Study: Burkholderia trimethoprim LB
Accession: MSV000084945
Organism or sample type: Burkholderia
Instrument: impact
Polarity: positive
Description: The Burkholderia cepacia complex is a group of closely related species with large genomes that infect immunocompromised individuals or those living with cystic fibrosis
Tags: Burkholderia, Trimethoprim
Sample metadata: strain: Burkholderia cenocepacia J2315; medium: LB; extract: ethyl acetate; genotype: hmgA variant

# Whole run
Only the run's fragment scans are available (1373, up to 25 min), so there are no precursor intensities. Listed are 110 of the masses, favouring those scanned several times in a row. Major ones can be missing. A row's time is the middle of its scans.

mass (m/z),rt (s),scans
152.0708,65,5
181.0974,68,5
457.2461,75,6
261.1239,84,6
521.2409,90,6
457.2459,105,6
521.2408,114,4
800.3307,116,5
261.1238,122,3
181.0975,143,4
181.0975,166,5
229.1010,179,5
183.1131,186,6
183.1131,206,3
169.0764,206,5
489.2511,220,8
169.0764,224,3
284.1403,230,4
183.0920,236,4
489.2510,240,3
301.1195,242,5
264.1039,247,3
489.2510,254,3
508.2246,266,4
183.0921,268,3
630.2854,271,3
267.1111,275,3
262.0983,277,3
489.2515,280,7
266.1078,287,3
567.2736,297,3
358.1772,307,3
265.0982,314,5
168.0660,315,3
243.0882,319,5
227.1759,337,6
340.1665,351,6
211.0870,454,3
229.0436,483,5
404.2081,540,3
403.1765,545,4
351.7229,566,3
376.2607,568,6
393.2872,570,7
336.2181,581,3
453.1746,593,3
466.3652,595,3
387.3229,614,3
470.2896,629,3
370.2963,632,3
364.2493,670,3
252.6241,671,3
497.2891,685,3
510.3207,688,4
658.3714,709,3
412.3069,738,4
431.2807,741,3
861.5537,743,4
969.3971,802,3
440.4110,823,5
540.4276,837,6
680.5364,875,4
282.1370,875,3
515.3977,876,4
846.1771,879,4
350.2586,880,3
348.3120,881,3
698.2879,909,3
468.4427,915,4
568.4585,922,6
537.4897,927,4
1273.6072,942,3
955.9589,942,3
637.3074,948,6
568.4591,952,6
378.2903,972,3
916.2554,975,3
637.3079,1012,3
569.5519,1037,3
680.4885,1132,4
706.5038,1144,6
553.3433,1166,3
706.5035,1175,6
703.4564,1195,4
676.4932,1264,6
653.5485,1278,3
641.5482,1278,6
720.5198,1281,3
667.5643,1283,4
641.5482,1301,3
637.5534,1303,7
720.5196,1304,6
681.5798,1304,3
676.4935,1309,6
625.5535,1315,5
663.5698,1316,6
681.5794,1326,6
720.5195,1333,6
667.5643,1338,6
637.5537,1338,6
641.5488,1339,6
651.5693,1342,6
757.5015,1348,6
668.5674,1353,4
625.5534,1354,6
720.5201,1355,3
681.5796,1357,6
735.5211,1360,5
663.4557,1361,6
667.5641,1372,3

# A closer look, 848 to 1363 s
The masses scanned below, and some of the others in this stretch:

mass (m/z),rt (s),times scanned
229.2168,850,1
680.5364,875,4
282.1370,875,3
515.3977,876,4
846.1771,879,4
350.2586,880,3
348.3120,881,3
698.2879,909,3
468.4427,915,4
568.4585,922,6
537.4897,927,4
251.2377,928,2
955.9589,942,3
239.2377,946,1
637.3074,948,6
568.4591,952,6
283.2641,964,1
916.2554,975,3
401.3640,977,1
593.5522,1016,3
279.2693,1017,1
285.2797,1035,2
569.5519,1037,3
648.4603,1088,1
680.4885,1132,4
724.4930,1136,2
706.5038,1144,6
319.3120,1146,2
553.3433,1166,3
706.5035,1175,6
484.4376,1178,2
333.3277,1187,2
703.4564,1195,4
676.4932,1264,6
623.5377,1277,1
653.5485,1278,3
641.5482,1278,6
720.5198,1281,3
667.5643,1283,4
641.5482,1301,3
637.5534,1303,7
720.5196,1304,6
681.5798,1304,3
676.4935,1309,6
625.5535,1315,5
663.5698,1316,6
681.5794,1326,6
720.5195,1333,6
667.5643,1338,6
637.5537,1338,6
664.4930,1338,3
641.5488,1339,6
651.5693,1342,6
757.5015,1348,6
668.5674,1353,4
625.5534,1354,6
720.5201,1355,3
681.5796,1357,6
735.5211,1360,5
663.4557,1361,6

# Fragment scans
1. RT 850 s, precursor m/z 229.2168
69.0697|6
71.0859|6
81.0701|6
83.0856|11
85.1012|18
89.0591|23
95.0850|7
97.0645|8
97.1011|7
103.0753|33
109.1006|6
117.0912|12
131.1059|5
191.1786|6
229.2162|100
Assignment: Ion C14H29O2+, likely [M+H]+ of C14H28O2; structure open. (p = 0.99). Likely class: Fatty Acyls.
Fragment ions: m/z 69.0697 C5H9+; m/z 71.0859 C5H11+; m/z 81.0701 C6H9+; m/z 83.0856 C6H11+; m/z 85.1012 C6H13+; m/z 95.0850 C7H11+; m/z 97.0645 C6H9O+; m/z 97.1011 C7H13+; m/z 103.0753 C5H11O2+; m/z 109.1006 C8H13+; m/z 117.0912 C6H13O2+; m/z 131.1059 C7H15O2+; m/z 229.2162 precursor
Ranked candidates for C14H28O2 [M+H]+: Ethyl dodecanoate, CCCCCCCCCCCC(=O)OCC, p=8%; Myristic acid, CCCCCCCCCCCCCC(=O)O, p=7%; something else, p=85%

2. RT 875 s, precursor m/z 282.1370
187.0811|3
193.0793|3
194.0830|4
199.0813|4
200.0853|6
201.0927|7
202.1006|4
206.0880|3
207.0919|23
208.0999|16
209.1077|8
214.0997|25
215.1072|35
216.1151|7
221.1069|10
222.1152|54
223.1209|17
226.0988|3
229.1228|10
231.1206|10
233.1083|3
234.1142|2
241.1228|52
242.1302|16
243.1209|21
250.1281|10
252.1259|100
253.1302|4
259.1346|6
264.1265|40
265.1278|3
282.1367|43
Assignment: Neutral losses: H2O to 264.1265, CH2O to 252.1259, C2H4O2 to 222.1152.

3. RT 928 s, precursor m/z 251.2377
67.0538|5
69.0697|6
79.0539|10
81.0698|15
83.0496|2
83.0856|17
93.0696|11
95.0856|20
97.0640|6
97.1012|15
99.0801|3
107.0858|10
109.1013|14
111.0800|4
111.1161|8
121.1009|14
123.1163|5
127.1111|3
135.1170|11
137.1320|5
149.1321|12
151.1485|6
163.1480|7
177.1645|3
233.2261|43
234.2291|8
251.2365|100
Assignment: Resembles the [M+H-H2O]+ spectrum of FA 14:1 (m/z 209.1900); the precursor differs by +C3H6. Ion formula C17H31O+. Suggests C3H6 more (longer chain).
Fragment ions: m/z 79.0539 C6H7+; m/z 81.0698 C6H9+; m/z 83.0496 C5H7O+; m/z 83.0856 C6H11+; m/z 93.0696 C7H9+; m/z 95.0856 C7H11+; m/z 97.0640 C6H9O+; m/z 97.1012 C7H13+; m/z 99.0801 C6H11O+; m/z 107.0858 C8H11+; m/z 109.1013 C8H13+; m/z 111.0800 C7H11O+; m/z 111.1161 C8H15+; m/z 121.1009 C9H13+; m/z 123.1163 C9H15+; m/z 127.1111 C8H15O+; m/z 135.1170 C10H15+; m/z 137.1320 C10H17+; m/z 149.1321 C11H17+; m/z 151.1485 C11H19+; m/z 163.1480 C12H19+; m/z 177.1645 C13H21+; m/z 233.2261 C17H29+; m/z 251.2365 precursor

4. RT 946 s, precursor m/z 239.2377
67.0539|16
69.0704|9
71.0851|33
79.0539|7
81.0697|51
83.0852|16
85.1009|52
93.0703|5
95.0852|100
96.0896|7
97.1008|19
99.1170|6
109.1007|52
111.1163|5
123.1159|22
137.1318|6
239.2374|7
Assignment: Ion formula C16H31O+; adduct and structure open. (p = 1.00). Likely class: Fatty Acyls.
Fragment ions: m/z 67.0539 C5H7+; m/z 69.0704 C5H9+; m/z 71.0851 C5H11+; m/z 79.0539 C6H7+; m/z 81.0697 C6H9+; m/z 83.0852 C6H11+; m/z 85.1009 C6H13+; m/z 93.0703 C7H9+; m/z 95.0852 C7H11+; m/z 97.1008 C7H13+; m/z 99.1170 C7H15+; m/z 109.1007 C8H13+; m/z 111.1163 C8H15+; m/z 123.1159 C9H15+; m/z 137.1318 C10H17+; m/z 239.2374 precursor

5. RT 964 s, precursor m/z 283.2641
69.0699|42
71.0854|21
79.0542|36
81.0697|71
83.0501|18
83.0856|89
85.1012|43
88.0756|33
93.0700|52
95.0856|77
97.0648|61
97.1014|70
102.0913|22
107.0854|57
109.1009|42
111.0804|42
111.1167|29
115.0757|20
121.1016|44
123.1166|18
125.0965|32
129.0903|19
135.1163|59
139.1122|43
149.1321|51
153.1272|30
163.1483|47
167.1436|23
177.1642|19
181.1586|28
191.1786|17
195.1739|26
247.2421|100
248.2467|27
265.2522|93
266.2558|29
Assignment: Ion formula C18H35O2+; adduct and structure open. (p = 1.00).
Fragment ions: m/z 69.0699 C5H9+; m/z 71.0854 C5H11+; m/z 79.0542 C6H7+; m/z 81.0697 C6H9+; m/z 83.0856 C6H11+; m/z 85.1012 C6H13+; m/z 93.0700 C7H9+; m/z 95.0856 C7H11+; m/z 97.0648 C6H9O+; m/z 97.1014 C7H13+; m/z 107.0854 C8H11+; m/z 109.1009 C8H13+; m/z 111.0804 C7H11O+; m/z 111.1167 C8H15+; m/z 115.0757 C6H11O2+; m/z 121.1016 C9H13+; m/z 123.1166 C9H15+; m/z 125.0965 C8H13O+; m/z 129.0903 C7H13O2+; m/z 135.1163 C10H15+; m/z 139.1122 C9H15O+; m/z 149.1321 C11H17+; m/z 153.1272 C10H17O+; m/z 167.1436 C11H19O+; m/z 181.1586 C12H21O+; m/z 195.1739 C13H23O+; m/z 247.2421 C18H31+; m/z 265.2522 C18H33O+

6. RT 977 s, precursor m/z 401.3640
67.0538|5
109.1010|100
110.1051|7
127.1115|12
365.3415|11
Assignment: Ion C24H49O4+, likely [M+H]+ of C24H48O4; structure open. (p = 0.99). Likely class: Fatty Acyls.
Fragment ions: m/z 67.0538 C5H7+; m/z 109.1010 C8H13+; m/z 127.1115 C8H15O+; m/z 365.3415 C24H45O2+

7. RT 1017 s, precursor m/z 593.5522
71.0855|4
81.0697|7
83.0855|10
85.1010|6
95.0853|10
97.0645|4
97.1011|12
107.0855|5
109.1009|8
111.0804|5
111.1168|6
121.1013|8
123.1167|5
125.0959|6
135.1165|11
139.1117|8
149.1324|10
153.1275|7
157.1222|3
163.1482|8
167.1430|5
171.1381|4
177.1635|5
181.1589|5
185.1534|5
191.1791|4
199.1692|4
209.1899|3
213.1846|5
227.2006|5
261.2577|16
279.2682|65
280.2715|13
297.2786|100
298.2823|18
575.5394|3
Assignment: Ion formula C38H73O4+; adduct and structure open. (p = 0.98).
Fragment ions: m/z 81.0697 C6H9+; m/z 83.0855 C6H11+; m/z 85.1010 C6H13+; m/z 95.0853 C7H11+; m/z 97.0645 C6H9O+; m/z 97.1011 C7H13+; m/z 107.0855 C8H11+; m/z 109.1009 C8H13+; m/z 111.0804 C7H11O+; m/z 111.1168 C8H15+; m/z 121.1013 C9H13+; m/z 123.1167 C9H15+; m/z 125.0959 C8H13O+; m/z 135.1165 C10H15+; m/z 139.1117 C9H15O+; m/z 149.1324 C11H17+; m/z 153.1275 C10H17O+; m/z 163.1482 C12H19+; m/z 167.1430 C11H19O+; m/z 171.1381 C10H19O2+; m/z 177.1635 C13H21+; m/z 181.1589 C12H21O+; m/z 185.1534 C11H21O2+; m/z 191.1791 C14H23+; m/z 199.1692 C12H23O2+; m/z 213.1846 C13H25O2+; m/z 227.2006 C14H27O2+; m/z 261.2577 C19H33+; m/z 279.2682 C19H35O+; m/z 297.2786 C19H37O2+

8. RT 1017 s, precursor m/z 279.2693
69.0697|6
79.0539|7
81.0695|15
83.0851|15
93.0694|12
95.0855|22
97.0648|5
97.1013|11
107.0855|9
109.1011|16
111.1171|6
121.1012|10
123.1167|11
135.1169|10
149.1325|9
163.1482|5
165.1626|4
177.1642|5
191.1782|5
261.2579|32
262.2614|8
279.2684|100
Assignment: Ion formula C19H35O+; adduct and structure open. (p = 1.00).
Fragment ions: m/z 69.0697 C5H9+; m/z 79.0539 C6H7+; m/z 81.0695 C6H9+; m/z 83.0851 C6H11+; m/z 93.0694 C7H9+; m/z 95.0855 C7H11+; m/z 97.0648 C6H9O+; m/z 97.1013 C7H13+; m/z 107.0855 C8H11+; m/z 109.1011 C8H13+; m/z 111.1171 C8H15+; m/z 121.1012 C9H13+; m/z 123.1167 C9H15+; m/z 135.1169 C10H15+; m/z 149.1325 C11H17+; m/z 163.1482 C12H19+; m/z 165.1626 C12H21+; m/z 177.1642 C13H21+; m/z 261.2579 C19H33+; m/z 279.2684 precursor

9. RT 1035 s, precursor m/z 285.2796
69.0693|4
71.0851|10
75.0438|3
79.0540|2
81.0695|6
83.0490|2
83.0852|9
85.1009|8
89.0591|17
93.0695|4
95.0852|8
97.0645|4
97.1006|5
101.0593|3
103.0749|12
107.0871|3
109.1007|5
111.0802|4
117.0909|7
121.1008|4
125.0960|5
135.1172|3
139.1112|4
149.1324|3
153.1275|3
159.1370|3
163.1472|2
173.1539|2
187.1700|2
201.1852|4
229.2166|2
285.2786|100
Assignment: Ion formula C18H37O2+; adduct and structure open. (p = 1.00). Likely class: Fatty Acyls.
Fragment ions: m/z 69.0693 C5H9+; m/z 71.0851 C5H11+; m/z 75.0438 C3H7O2+; m/z 79.0540 C6H7+; m/z 81.0695 C6H9+; m/z 83.0490 C5H7O+; m/z 83.0852 C6H11+; m/z 85.1009 C6H13+; m/z 93.0695 C7H9+; m/z 95.0852 C7H11+; m/z 97.0645 C6H9O+; m/z 97.1006 C7H13+; m/z 101.0593 C5H9O2+; m/z 103.0749 C5H11O2+; m/z 109.1007 C8H13+; m/z 111.0802 C7H11O+; m/z 117.0909 C6H13O2+; m/z 121.1008 C9H13+; m/z 125.0960 C8H13O+; m/z 135.1172 C10H15+; m/z 139.1112 C9H15O+; m/z 149.1324 C11H17+; m/z 153.1275 C10H17O+; m/z 159.1370 C9H19O2+; m/z 173.1539 C10H21O2+; m/z 187.1700 C11H23O2+; m/z 201.1852 C12H25O2+; m/z 229.2166 C14H29O2+; m/z 285.2786 precursor

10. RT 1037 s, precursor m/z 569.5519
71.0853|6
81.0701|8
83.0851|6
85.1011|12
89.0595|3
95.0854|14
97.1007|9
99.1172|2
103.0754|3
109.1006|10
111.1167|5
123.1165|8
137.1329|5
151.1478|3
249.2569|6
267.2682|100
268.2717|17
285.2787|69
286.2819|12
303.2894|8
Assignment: Ion formula C36H73O4+; adduct and structure open. (p = 1.00).
Fragment ions: m/z 71.0853 C5H11+; m/z 81.0701 C6H9+; m/z 83.0851 C6H11+; m/z 85.1011 C6H13+; m/z 95.0854 C7H11+; m/z 97.1007 C7H13+; m/z 109.1006 C8H13+; m/z 111.1167 C8H15+; m/z 123.1165 C9H15+; m/z 137.1329 C10H17+; m/z 249.2569 C18H33+; m/z 267.2682 C18H35O+; m/z 285.2787 C18H37O2+; m/z 303.2894 C18H39O3+

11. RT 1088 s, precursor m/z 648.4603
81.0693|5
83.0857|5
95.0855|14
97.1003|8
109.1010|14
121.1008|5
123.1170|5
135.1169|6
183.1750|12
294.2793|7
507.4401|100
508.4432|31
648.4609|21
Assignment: Level 3: PE 29:1 | C34H66NO8P | [M+H]+.
Fragment ions: m/z 81.0693 C6H9+; m/z 83.0857 C6H11+; m/z 95.0855 C7H11+; m/z 97.1003 C7H13+; m/z 109.1010 C8H13+; m/z 121.1008 C9H13+; m/z 123.1170 C9H15+; m/z 135.1169 C10H15+; m/z 183.1750 C12H23O+; m/z 294.2793 C19H36NO+; m/z 507.4401 C32H59O4+; m/z 648.4609 precursor

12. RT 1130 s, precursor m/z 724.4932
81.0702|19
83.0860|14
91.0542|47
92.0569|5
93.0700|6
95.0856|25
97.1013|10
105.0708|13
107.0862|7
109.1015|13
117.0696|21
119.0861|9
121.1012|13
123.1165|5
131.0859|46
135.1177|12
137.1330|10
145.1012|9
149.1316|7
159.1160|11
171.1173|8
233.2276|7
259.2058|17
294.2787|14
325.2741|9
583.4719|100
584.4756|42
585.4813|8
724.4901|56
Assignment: Level 3: PE 35:5 | C40H70NO8P | [M+H]+.
Fragment ions: m/z 81.0702 C6H9+; m/z 83.0860 C6H11+; m/z 91.0542 C7H7+; m/z 93.0700 C7H9+; m/z 95.0856 C7H11+; m/z 97.1013 C7H13+; m/z 107.0862 C8H11+; m/z 109.1015 C8H13+; m/z 117.0696 C9H9+; m/z 119.0861 C9H11+; m/z 121.1012 C9H13+; m/z 123.1165 C9H15+; m/z 131.0859 C10H11+; m/z 135.1177 C10H15+; m/z 137.1330 C10H17+; m/z 145.1012 C11H13+; m/z 149.1316 C11H17+; m/z 159.1160 C12H15+; m/z 171.1173 C13H15+; m/z 259.2058 C18H27O+; m/z 294.2787 C19H36NO+; m/z 325.2741 C20H37O3+; m/z 583.4719 C38H63O4+; m/z 724.4901 precursor

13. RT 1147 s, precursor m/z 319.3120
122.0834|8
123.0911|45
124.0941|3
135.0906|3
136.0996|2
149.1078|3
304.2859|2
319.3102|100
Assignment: Likely N,N-dimethyl-1-tetradecylpyridin-1-ium-4-amine, CCCCCCCCCCCCCC[n+]1ccc(N(C)C)cc1 or a close isomer (C21H39N2, [M]+). (p = 0.72).
Fragment ions: m/z 122.0834 C7H10N2+•; m/z 123.0911 C7H11N2+; m/z 135.0906 C8H11N2+; m/z 149.1078 C9H13N2+; m/z 319.3102 precursor

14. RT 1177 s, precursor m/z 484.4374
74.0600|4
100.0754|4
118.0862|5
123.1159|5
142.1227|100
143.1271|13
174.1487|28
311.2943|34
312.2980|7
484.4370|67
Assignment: Ion formula probably C29H58NO4+. (p = 0.82). Likely class: Fatty Acyls.
Fragment ions: m/z 74.0600 C3H8NO+; m/z 100.0754 C5H10NO+; m/z 118.0862 C5H12NO2+; m/z 123.1159 C9H15+; m/z 142.1227 C8H16NO+; m/z 174.1487 C9H20NO2+; m/z 311.2943 C20H39O2+; m/z 484.4370 precursor

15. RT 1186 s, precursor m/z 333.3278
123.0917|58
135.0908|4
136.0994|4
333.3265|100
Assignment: Ion formula C22H41N2+; adduct and structure open. A better scan would help confirm this. (p = 0.95).
Fragment ions: m/z 123.0917 C7H11N2+; m/z 135.0908 C8H11N2+; m/z 333.3265 precursor
Ranked candidates for C22H41N2 [M]+: N,N-dimethyl-1-pentadecylpyridin-1-ium-4-amine, CCCCCCCCCCCCCCC[n+]1ccc(N(C)C)cc1, p=10%; something else, p=90%

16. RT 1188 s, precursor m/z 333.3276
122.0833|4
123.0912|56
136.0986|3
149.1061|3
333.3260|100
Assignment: Ion formula C22H41N2+; adduct and structure open. (p = 0.97).
Fragment ions: m/z 123.0912 C7H11N2+; m/z 333.3260 precursor
Ranked candidates for C22H41N2 [M]+: N,N-dimethyl-1-pentadecylpyridin-1-ium-4-amine, CCCCCCCCCCCCCCC[n+]1ccc(N(C)C)cc1, p=11%; something else, p=89%

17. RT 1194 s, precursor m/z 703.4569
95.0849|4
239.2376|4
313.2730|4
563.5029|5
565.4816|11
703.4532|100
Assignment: Ion formula probably C42H64NaO7+. Another ion of the same compound would help confirm this.

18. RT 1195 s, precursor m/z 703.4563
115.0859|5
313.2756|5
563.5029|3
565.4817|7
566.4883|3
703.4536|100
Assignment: Ion formula probably C42H64NaO7+. Another ion of the same compound would help confirm this.

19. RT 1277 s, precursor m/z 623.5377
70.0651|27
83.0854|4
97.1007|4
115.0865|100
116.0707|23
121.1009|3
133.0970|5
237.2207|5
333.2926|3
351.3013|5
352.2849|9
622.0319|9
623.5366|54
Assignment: Ion formula C37H71N2O5+; adduct and structure open. (p = 0.99). Likely class: Carboxylic acids and derivatives.
Fragment ions: m/z 70.0651 C4H8N+; m/z 115.0865 C5H11N2O+; m/z 116.0707 C5H10NO2+; m/z 133.0970 C5H13N2O2+; m/z 237.2207 C16H29O+; m/z 351.3013 C21H39N2O2+; m/z 352.2849 C21H38NO3+; m/z 623.5366 precursor

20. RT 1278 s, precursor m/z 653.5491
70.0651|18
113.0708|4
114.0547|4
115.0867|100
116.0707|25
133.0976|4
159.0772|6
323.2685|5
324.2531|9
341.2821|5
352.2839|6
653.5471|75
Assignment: Ion C38H73N2O6+, likely [M+H]+ of C38H72N2O6; structure open. (p = 1.00). Likely class: Carboxylic acids and derivatives.
Fragment ions: m/z 70.0651 C4H8N+; m/z 113.0708 C5H9N2O+; m/z 115.0867 C5H11N2O+; m/z 116.0707 C5H10NO2+; m/z 159.0772 C6H11N2O3+; m/z 323.2685 C19H35N2O2+; m/z 324.2531 C19H34NO3+; m/z 352.2839 C21H38NO3+; m/z 653.5471 precursor
Ranked candidates for C38H72N2O6 [M+H]+: CCCCCCCCCCCC(CC(=O)NC(CCCN)C(=O)O)OC(=O)CC(O)CCCCCCCC1CC1CCCCCC (in silico), p=10%; CCCCCCCCCCCC(CC(=O)NC(CCCN)C(=O)O)OC(=O)C(O)CCCCCCCCC1CC1CCCCCC (in silico), p=5%; something else, p=85%

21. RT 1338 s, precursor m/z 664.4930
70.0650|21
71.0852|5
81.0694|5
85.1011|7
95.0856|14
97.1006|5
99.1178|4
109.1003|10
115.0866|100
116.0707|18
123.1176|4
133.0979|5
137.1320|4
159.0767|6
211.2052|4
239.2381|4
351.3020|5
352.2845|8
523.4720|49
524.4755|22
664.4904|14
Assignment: PE 30:0, C35H70NO8P, [M+H]+; phosphatidylethanolamine by its class-specific fragments.
Fragment ions: m/z 70.0650 C4H8N+; m/z 71.0852 C5H11+; m/z 81.0694 C6H9+; m/z 85.1011 C6H13+; m/z 95.0856 C7H11+; m/z 97.1006 C7H13+; m/z 109.1003 C8H13+; m/z 116.0707 C5H10NO2+; m/z 123.1176 C9H15+; m/z 351.3020 C19H44O3P+; m/z 352.2845 C21H38NO3+; m/z 523.4720 C33H63O4+; m/z 664.4904 precursor

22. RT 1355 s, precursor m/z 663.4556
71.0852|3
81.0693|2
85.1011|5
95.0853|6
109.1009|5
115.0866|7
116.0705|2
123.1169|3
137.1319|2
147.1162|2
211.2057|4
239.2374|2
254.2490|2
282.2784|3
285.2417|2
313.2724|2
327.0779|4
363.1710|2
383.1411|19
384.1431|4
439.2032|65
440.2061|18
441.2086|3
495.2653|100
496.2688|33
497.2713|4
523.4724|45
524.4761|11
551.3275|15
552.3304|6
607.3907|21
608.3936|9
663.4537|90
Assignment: Ion formula C42H64O4P+; adduct and structure open. (p = 0.95). Likely class: Organic phosphoric acids and derivatives.
Fragment ions: m/z 85.1011 C6H13+; m/z 95.0853 C7H11+; m/z 109.1009 C8H13+; m/z 383.1411 C22H24O4P+; m/z 439.2032 C26H32O4P+; m/z 495.2653 C30H40O4P+; m/z 551.3275 C34H48O4P+; m/z 607.3907 C38H56O4P+; m/z 663.4537 precursor

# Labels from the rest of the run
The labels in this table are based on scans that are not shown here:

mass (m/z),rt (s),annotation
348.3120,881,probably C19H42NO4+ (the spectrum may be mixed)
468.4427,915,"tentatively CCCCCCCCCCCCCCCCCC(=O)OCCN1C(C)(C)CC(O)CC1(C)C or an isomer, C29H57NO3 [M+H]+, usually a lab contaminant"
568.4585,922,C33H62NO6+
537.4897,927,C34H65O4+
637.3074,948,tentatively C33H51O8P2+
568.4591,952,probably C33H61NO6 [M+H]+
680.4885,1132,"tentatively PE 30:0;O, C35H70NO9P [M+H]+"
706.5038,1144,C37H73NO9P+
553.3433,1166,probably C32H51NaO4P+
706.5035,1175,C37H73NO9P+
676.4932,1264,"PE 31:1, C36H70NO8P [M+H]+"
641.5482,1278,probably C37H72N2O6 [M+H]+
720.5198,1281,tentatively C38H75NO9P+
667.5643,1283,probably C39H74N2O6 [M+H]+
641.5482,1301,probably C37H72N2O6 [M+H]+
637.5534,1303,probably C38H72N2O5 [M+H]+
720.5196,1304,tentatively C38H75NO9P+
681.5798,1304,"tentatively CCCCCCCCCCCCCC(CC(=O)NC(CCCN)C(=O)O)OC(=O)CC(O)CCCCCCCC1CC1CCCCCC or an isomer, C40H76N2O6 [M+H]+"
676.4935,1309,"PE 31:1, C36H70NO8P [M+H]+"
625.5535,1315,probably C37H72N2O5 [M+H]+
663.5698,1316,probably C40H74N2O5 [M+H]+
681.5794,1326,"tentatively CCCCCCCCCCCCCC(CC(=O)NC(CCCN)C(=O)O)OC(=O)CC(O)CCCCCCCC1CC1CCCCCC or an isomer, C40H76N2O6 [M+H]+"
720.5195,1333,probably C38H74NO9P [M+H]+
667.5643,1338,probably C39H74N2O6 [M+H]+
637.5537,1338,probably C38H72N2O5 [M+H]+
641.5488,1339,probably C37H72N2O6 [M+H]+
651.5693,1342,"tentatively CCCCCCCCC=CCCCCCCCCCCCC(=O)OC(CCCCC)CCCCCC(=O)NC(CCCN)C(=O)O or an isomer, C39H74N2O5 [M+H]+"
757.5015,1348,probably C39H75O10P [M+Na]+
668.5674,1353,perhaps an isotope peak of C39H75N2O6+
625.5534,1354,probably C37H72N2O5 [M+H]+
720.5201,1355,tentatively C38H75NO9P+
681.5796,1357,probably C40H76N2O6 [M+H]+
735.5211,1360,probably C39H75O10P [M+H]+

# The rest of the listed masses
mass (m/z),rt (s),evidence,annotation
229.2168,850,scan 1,probably C14H28O2 [M+H]+
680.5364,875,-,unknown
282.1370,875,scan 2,unknown
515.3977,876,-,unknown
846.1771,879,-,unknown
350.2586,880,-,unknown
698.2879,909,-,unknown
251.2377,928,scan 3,C17H31O+
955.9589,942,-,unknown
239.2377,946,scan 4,C16H31O+
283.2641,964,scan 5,C18H35O2+
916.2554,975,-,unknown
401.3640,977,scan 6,probably C24H48O4 [M+H]+
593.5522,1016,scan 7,C38H73O4+
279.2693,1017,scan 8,C19H35O+
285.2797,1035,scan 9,C18H37O2+
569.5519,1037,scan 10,C36H73O4+
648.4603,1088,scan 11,"PE 29:1, C34H66NO8P [M+H]+"
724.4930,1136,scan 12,"PE 35:5, C40H70NO8P [M+H]+"
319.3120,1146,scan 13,"likely N,N-dimethyl-1-tetradecylpyridin-1-ium-4-amine or an isomer, C21H39N2 [M]+, usually a lab contaminant"
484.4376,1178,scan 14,tentatively C29H58NO4+
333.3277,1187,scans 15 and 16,probably C22H41N2+
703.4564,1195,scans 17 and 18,tentatively C42H64NaO7+
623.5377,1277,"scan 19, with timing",probably [M+H-H2O]+ of the molecule that gives 641.5482 (C37H72N2O6)
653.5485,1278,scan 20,probably C38H72N2O6 [M+H]+
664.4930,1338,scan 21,"PE 30:0, C35H70NO8P [M+H]+"
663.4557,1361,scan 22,C42H64O4P+

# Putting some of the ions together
- At 1278 s, 2 masses probably come from one molecule, C37H72N2O6: 641.5482 [M+H]+ and 623.5377 [M+H-H2O]+.